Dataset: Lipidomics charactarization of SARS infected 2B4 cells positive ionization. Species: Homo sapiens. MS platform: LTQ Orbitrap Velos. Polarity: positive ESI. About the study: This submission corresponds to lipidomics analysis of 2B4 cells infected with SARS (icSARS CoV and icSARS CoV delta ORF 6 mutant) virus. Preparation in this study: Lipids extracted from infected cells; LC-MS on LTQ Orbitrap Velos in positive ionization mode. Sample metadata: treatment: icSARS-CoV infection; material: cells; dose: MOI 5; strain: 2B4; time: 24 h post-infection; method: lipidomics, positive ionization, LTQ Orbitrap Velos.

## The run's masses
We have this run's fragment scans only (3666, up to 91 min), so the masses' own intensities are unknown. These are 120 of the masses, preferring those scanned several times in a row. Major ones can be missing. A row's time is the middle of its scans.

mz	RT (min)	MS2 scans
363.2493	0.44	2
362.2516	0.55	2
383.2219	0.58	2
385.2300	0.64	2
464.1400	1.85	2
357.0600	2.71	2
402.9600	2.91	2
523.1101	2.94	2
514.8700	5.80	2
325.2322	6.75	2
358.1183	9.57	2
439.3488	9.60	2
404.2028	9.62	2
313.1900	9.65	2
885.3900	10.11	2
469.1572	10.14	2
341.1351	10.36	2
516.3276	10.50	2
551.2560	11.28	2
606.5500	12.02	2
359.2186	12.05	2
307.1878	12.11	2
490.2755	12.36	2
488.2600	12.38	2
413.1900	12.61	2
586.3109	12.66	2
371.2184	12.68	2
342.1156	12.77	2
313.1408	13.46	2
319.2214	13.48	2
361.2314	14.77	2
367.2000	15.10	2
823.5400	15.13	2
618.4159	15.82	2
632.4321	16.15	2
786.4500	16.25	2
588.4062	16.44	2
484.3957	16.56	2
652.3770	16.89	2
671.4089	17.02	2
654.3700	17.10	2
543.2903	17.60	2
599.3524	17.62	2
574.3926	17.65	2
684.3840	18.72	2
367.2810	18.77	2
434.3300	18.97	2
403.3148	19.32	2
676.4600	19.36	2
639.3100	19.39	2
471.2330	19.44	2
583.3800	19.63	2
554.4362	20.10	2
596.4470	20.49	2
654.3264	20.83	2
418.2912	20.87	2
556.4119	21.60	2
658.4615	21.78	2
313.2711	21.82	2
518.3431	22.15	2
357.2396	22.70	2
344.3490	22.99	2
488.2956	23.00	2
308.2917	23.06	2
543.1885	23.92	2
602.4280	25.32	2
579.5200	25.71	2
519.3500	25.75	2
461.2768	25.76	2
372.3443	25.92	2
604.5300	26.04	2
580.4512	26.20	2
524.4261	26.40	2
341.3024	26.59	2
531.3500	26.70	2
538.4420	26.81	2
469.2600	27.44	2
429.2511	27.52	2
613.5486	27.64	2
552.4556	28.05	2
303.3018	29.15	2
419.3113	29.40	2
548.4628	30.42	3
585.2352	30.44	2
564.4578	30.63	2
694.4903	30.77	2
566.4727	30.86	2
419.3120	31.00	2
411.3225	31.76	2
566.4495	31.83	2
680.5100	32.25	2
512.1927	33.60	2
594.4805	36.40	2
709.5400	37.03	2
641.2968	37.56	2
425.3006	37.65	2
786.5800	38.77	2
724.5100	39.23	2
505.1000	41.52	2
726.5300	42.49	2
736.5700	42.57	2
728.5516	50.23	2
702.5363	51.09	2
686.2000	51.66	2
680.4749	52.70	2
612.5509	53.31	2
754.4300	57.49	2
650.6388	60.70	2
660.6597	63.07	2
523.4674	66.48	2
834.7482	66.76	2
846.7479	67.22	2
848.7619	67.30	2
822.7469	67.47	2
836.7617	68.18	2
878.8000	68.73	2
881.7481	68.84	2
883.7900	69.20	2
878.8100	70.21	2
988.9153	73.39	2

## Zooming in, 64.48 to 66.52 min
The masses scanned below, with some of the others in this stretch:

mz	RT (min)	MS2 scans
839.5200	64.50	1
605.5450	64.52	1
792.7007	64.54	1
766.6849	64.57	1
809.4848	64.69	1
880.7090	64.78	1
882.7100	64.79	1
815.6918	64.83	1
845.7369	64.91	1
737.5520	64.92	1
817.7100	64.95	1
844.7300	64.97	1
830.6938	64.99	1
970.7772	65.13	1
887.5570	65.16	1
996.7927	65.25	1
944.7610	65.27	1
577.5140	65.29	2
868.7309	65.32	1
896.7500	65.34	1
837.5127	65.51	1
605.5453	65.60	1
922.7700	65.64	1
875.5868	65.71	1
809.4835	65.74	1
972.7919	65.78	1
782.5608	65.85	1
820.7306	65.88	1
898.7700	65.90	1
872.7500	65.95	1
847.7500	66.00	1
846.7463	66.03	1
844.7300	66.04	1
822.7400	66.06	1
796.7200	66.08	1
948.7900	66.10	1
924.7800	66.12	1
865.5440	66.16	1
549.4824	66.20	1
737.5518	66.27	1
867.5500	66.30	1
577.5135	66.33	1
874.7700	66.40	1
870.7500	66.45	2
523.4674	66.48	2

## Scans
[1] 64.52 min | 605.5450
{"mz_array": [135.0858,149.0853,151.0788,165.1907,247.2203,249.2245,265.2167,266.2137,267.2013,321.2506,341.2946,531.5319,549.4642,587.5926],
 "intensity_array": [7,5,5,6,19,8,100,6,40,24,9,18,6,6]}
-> The ion is C39H73O4+. A better scan would help confirm this.

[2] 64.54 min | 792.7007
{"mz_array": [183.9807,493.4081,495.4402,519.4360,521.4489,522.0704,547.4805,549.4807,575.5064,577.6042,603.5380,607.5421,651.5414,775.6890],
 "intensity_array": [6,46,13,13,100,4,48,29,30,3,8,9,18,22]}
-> The ion is C49H94NO6+.

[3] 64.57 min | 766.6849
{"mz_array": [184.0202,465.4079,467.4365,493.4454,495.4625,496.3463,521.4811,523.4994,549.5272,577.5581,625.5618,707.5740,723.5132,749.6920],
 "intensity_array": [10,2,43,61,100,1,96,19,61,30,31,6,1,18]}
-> The ion is C47H92NO6+. A better scan would help confirm this.

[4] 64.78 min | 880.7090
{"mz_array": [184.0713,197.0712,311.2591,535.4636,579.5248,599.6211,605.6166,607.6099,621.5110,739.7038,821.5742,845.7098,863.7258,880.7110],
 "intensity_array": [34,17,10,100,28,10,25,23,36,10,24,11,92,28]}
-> Best ion formula, uncertain: C52H99NO7P+. A better scan would help confirm this.

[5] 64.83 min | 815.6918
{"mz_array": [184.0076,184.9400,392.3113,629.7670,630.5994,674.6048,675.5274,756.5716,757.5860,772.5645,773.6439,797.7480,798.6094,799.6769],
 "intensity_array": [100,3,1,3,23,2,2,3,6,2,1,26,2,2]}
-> Best ion formula, uncertain: C47H96N2O6P+.

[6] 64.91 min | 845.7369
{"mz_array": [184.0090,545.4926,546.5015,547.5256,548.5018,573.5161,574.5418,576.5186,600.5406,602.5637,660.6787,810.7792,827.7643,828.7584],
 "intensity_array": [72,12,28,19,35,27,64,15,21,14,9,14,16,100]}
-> Best ion formula, uncertain: C53H98NO6+. The selected precursor is its M+1 isotope peak.

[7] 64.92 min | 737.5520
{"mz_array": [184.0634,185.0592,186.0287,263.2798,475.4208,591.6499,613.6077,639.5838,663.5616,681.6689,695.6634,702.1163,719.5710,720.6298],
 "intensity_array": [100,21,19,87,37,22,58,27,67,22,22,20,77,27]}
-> Best ion formula, uncertain: C42H78N2O6P+. A better scan would help confirm this.

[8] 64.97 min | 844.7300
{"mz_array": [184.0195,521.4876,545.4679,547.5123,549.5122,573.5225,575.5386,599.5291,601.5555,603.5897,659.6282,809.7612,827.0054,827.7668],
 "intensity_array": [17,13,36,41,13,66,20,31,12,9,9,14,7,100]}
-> Best ion formula, uncertain: C53H98NO6+. A better scan would help confirm this.

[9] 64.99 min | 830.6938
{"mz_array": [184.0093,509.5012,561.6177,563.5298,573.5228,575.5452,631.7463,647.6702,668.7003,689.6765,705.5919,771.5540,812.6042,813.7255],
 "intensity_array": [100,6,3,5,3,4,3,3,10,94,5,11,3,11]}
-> Best ion formula, uncertain: C48H97NO7P+. Some main peaks are unassigned, so the spectrum may be mixed.

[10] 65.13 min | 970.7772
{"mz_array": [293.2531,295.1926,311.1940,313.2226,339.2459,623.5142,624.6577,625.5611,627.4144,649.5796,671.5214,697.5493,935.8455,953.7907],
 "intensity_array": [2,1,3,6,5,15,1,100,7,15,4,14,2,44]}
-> Best ion formula, uncertain: C63H104NO6+. Estimated probability 0.86.
Peak assignments: m/z 623.5142 C45H67O+ | m/z 697.5493 C48H73O3+

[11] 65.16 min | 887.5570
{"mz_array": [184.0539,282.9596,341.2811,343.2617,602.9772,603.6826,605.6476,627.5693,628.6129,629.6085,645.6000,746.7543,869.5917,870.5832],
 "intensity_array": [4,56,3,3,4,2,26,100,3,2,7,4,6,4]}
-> The ion is C45H85NaO13P+. A better scan would help confirm this.

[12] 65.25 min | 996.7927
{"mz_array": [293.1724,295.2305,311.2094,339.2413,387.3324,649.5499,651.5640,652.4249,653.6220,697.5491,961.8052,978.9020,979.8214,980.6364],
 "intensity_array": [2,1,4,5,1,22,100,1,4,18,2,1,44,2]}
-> Best ion formula, uncertain: C65H106NO6+. Estimated probability 0.54.
Peak assignments: m/z 649.5499 C44H73O3+ | m/z 651.5640 C44H75O3+ | m/z 697.5491 C48H73O3+

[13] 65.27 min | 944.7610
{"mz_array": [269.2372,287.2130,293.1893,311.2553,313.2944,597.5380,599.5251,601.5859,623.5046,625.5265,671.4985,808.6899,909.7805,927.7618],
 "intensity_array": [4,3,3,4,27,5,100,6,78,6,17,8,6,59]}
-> Best ion formula, uncertain: C61H102NO6+. A better scan would help confirm this. Estimated probability 0.84.
Peak assignments: m/z 311.2553 C19H35O3+ | m/z 597.5380 C37H73O5+ | m/z 599.5251 C39H69NO3+• | m/z 601.5859 C41H77O2+ | m/z 623.5046 C37H69NO6+• | m/z 625.5265 C45H69O+ | m/z 671.4985 C45H67O4+ | m/z 808.6899 C56H90NO2+ | m/z 927.7618 C61H101NO5+•

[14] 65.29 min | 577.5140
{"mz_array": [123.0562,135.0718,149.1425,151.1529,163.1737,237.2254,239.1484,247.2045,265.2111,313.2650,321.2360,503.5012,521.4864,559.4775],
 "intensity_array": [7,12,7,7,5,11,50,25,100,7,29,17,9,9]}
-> Best ion formula, uncertain: C37H69O4+. A better scan would help confirm this.

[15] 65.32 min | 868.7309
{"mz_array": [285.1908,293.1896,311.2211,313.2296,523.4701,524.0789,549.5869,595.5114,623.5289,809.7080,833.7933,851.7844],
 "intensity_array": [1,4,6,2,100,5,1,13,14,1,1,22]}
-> The ion is C55H98NO6+. Estimated probability 0.95.

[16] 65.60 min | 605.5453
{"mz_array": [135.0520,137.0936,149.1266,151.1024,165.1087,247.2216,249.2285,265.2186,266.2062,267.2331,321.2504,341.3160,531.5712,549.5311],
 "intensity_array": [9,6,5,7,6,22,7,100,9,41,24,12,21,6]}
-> Best ion formula, uncertain: C39H73O4+.

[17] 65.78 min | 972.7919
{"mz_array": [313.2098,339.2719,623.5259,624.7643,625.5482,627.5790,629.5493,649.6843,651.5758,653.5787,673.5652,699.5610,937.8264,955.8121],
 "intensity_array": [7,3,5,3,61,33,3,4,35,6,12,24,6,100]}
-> Best ion formula, uncertain: C63H106NO6+.

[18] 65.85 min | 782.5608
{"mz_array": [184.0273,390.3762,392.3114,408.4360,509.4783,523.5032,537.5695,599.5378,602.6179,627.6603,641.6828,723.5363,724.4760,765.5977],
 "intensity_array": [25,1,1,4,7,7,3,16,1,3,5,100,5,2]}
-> Best ion formula, uncertain: C44H81NO8P+. A better scan would help confirm this.

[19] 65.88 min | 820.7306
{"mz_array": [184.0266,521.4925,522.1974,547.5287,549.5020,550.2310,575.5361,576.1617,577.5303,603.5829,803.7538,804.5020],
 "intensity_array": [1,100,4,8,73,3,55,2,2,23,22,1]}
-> The ion is C51H98NO6+. A better scan would help confirm this.

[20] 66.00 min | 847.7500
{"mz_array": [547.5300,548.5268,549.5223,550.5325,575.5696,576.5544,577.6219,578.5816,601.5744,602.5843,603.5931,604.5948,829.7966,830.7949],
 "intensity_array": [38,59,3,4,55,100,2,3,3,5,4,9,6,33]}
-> Best ion formula, uncertain: C53H100NO6+. The selected precursor is its M+1 isotope peak.

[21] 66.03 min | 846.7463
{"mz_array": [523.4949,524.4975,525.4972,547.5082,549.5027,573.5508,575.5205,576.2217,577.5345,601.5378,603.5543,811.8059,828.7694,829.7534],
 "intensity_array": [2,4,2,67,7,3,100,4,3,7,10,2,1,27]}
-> Ion C53H100NO6+, likely [M+NH4]+ of C53H96O6; structure open. A better scan would help confirm this. Estimated probability 0.84.
Peak assignments: m/z 575.5205 C34H71O6+

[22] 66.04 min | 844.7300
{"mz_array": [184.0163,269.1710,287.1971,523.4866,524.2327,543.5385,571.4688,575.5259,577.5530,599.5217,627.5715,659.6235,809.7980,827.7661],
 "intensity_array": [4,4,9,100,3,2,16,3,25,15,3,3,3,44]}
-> Best ion formula, uncertain: C53H98NO6+. A better scan would help confirm this.

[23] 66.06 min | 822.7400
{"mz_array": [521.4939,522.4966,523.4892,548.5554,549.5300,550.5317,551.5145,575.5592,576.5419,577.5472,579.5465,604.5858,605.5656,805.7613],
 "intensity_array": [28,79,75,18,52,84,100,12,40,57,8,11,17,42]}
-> Best ion formula, uncertain: C51H98NO6+. The selected precursor is its M+2 isotope peak.

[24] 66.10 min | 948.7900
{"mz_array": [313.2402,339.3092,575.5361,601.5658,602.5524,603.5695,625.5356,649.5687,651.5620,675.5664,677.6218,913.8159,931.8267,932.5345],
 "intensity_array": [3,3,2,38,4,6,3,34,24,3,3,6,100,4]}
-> The ion is C61H106NO6+. A better scan would help confirm this. Some main peaks are unassigned, so the spectrum may be mixed.

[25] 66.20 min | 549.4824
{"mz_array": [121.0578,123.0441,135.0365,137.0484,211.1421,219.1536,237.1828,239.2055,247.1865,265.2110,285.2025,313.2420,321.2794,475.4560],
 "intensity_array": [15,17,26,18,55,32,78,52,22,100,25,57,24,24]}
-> The ion is C35H65O4+. A better scan would help confirm this.

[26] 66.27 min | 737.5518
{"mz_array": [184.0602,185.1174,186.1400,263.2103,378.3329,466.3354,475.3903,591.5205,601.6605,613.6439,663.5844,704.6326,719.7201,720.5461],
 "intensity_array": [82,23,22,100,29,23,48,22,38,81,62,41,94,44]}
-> Best ion formula, uncertain: C42H78N2O6P+. A better scan would help confirm this.

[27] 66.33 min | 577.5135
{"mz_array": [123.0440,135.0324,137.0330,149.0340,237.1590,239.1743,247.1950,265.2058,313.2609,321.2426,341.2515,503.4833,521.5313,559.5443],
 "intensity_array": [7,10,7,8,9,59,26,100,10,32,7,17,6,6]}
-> Best ion formula, uncertain: C37H69O4+. A better scan would help confirm this.

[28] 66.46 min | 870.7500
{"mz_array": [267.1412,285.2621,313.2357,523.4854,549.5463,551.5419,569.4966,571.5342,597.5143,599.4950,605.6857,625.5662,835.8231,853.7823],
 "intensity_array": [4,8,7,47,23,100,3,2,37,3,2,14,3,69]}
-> The ion is C55H100NO6+. A better scan would help confirm this.

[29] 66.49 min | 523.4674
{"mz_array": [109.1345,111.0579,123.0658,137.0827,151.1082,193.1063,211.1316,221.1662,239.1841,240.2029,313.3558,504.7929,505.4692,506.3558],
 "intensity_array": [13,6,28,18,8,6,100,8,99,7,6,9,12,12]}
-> The ion is C33H63O4+. A better scan would help confirm this.

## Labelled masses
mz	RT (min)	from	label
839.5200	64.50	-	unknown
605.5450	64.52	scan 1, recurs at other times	probably C39H73O4+ (perhaps background, or a peak's tail)
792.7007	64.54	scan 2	probably C49H94NO6+
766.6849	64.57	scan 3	probably C47H92NO6+
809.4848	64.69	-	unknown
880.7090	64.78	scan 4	tentatively C52H99NO7P+
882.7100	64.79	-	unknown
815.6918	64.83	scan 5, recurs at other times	tentatively C47H96N2O6P+ (perhaps background, or a peak's tail)
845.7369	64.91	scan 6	perhaps an isotope peak of C53H98NO6+
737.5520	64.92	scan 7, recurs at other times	tentatively C42H78N2O6P+ (perhaps background, or a peak's tail)
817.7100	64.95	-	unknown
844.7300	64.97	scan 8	tentatively C53H98NO6+
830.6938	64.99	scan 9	tentatively C48H97NO7P+ (the spectrum may be mixed)
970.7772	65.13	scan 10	tentatively C63H104NO6+
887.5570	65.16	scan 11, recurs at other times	probably C45H85NaO13P+ (perhaps background, or a peak's tail)
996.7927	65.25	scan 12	tentatively C65H106NO6+
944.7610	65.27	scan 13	tentatively C61H102NO6+
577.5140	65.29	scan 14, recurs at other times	tentatively C37H69O4+ (perhaps background, or a peak's tail)
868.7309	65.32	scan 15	C55H98NO6+
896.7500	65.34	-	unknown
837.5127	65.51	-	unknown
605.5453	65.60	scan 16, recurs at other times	tentatively C39H73O4+ (perhaps background, or a peak's tail)
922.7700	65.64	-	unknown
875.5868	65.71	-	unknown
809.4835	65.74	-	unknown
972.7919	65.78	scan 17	tentatively C63H106NO6+
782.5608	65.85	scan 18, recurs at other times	tentatively C44H81NO8P+ (perhaps background, or a peak's tail)
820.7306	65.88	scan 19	probably C51H98NO6+
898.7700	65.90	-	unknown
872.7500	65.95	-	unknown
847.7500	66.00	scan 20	perhaps an isotope peak of C53H100NO6+
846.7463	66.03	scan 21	probably C53H96O6 [M+NH4]+
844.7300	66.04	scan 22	tentatively C53H98NO6+
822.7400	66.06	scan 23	perhaps an isotope peak of C51H98NO6+
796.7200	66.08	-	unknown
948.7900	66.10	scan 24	probably C61H106NO6+ (the spectrum may be mixed)
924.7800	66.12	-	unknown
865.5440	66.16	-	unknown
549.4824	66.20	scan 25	probably C35H65O4+
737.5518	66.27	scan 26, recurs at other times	tentatively C42H78N2O6P+ (perhaps background, or a peak's tail)
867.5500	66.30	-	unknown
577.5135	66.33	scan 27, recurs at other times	tentatively C37H69O4+ (perhaps background, or a peak's tail)
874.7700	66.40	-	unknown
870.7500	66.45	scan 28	probably C55H100NO6+
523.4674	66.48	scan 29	probably C33H63O4+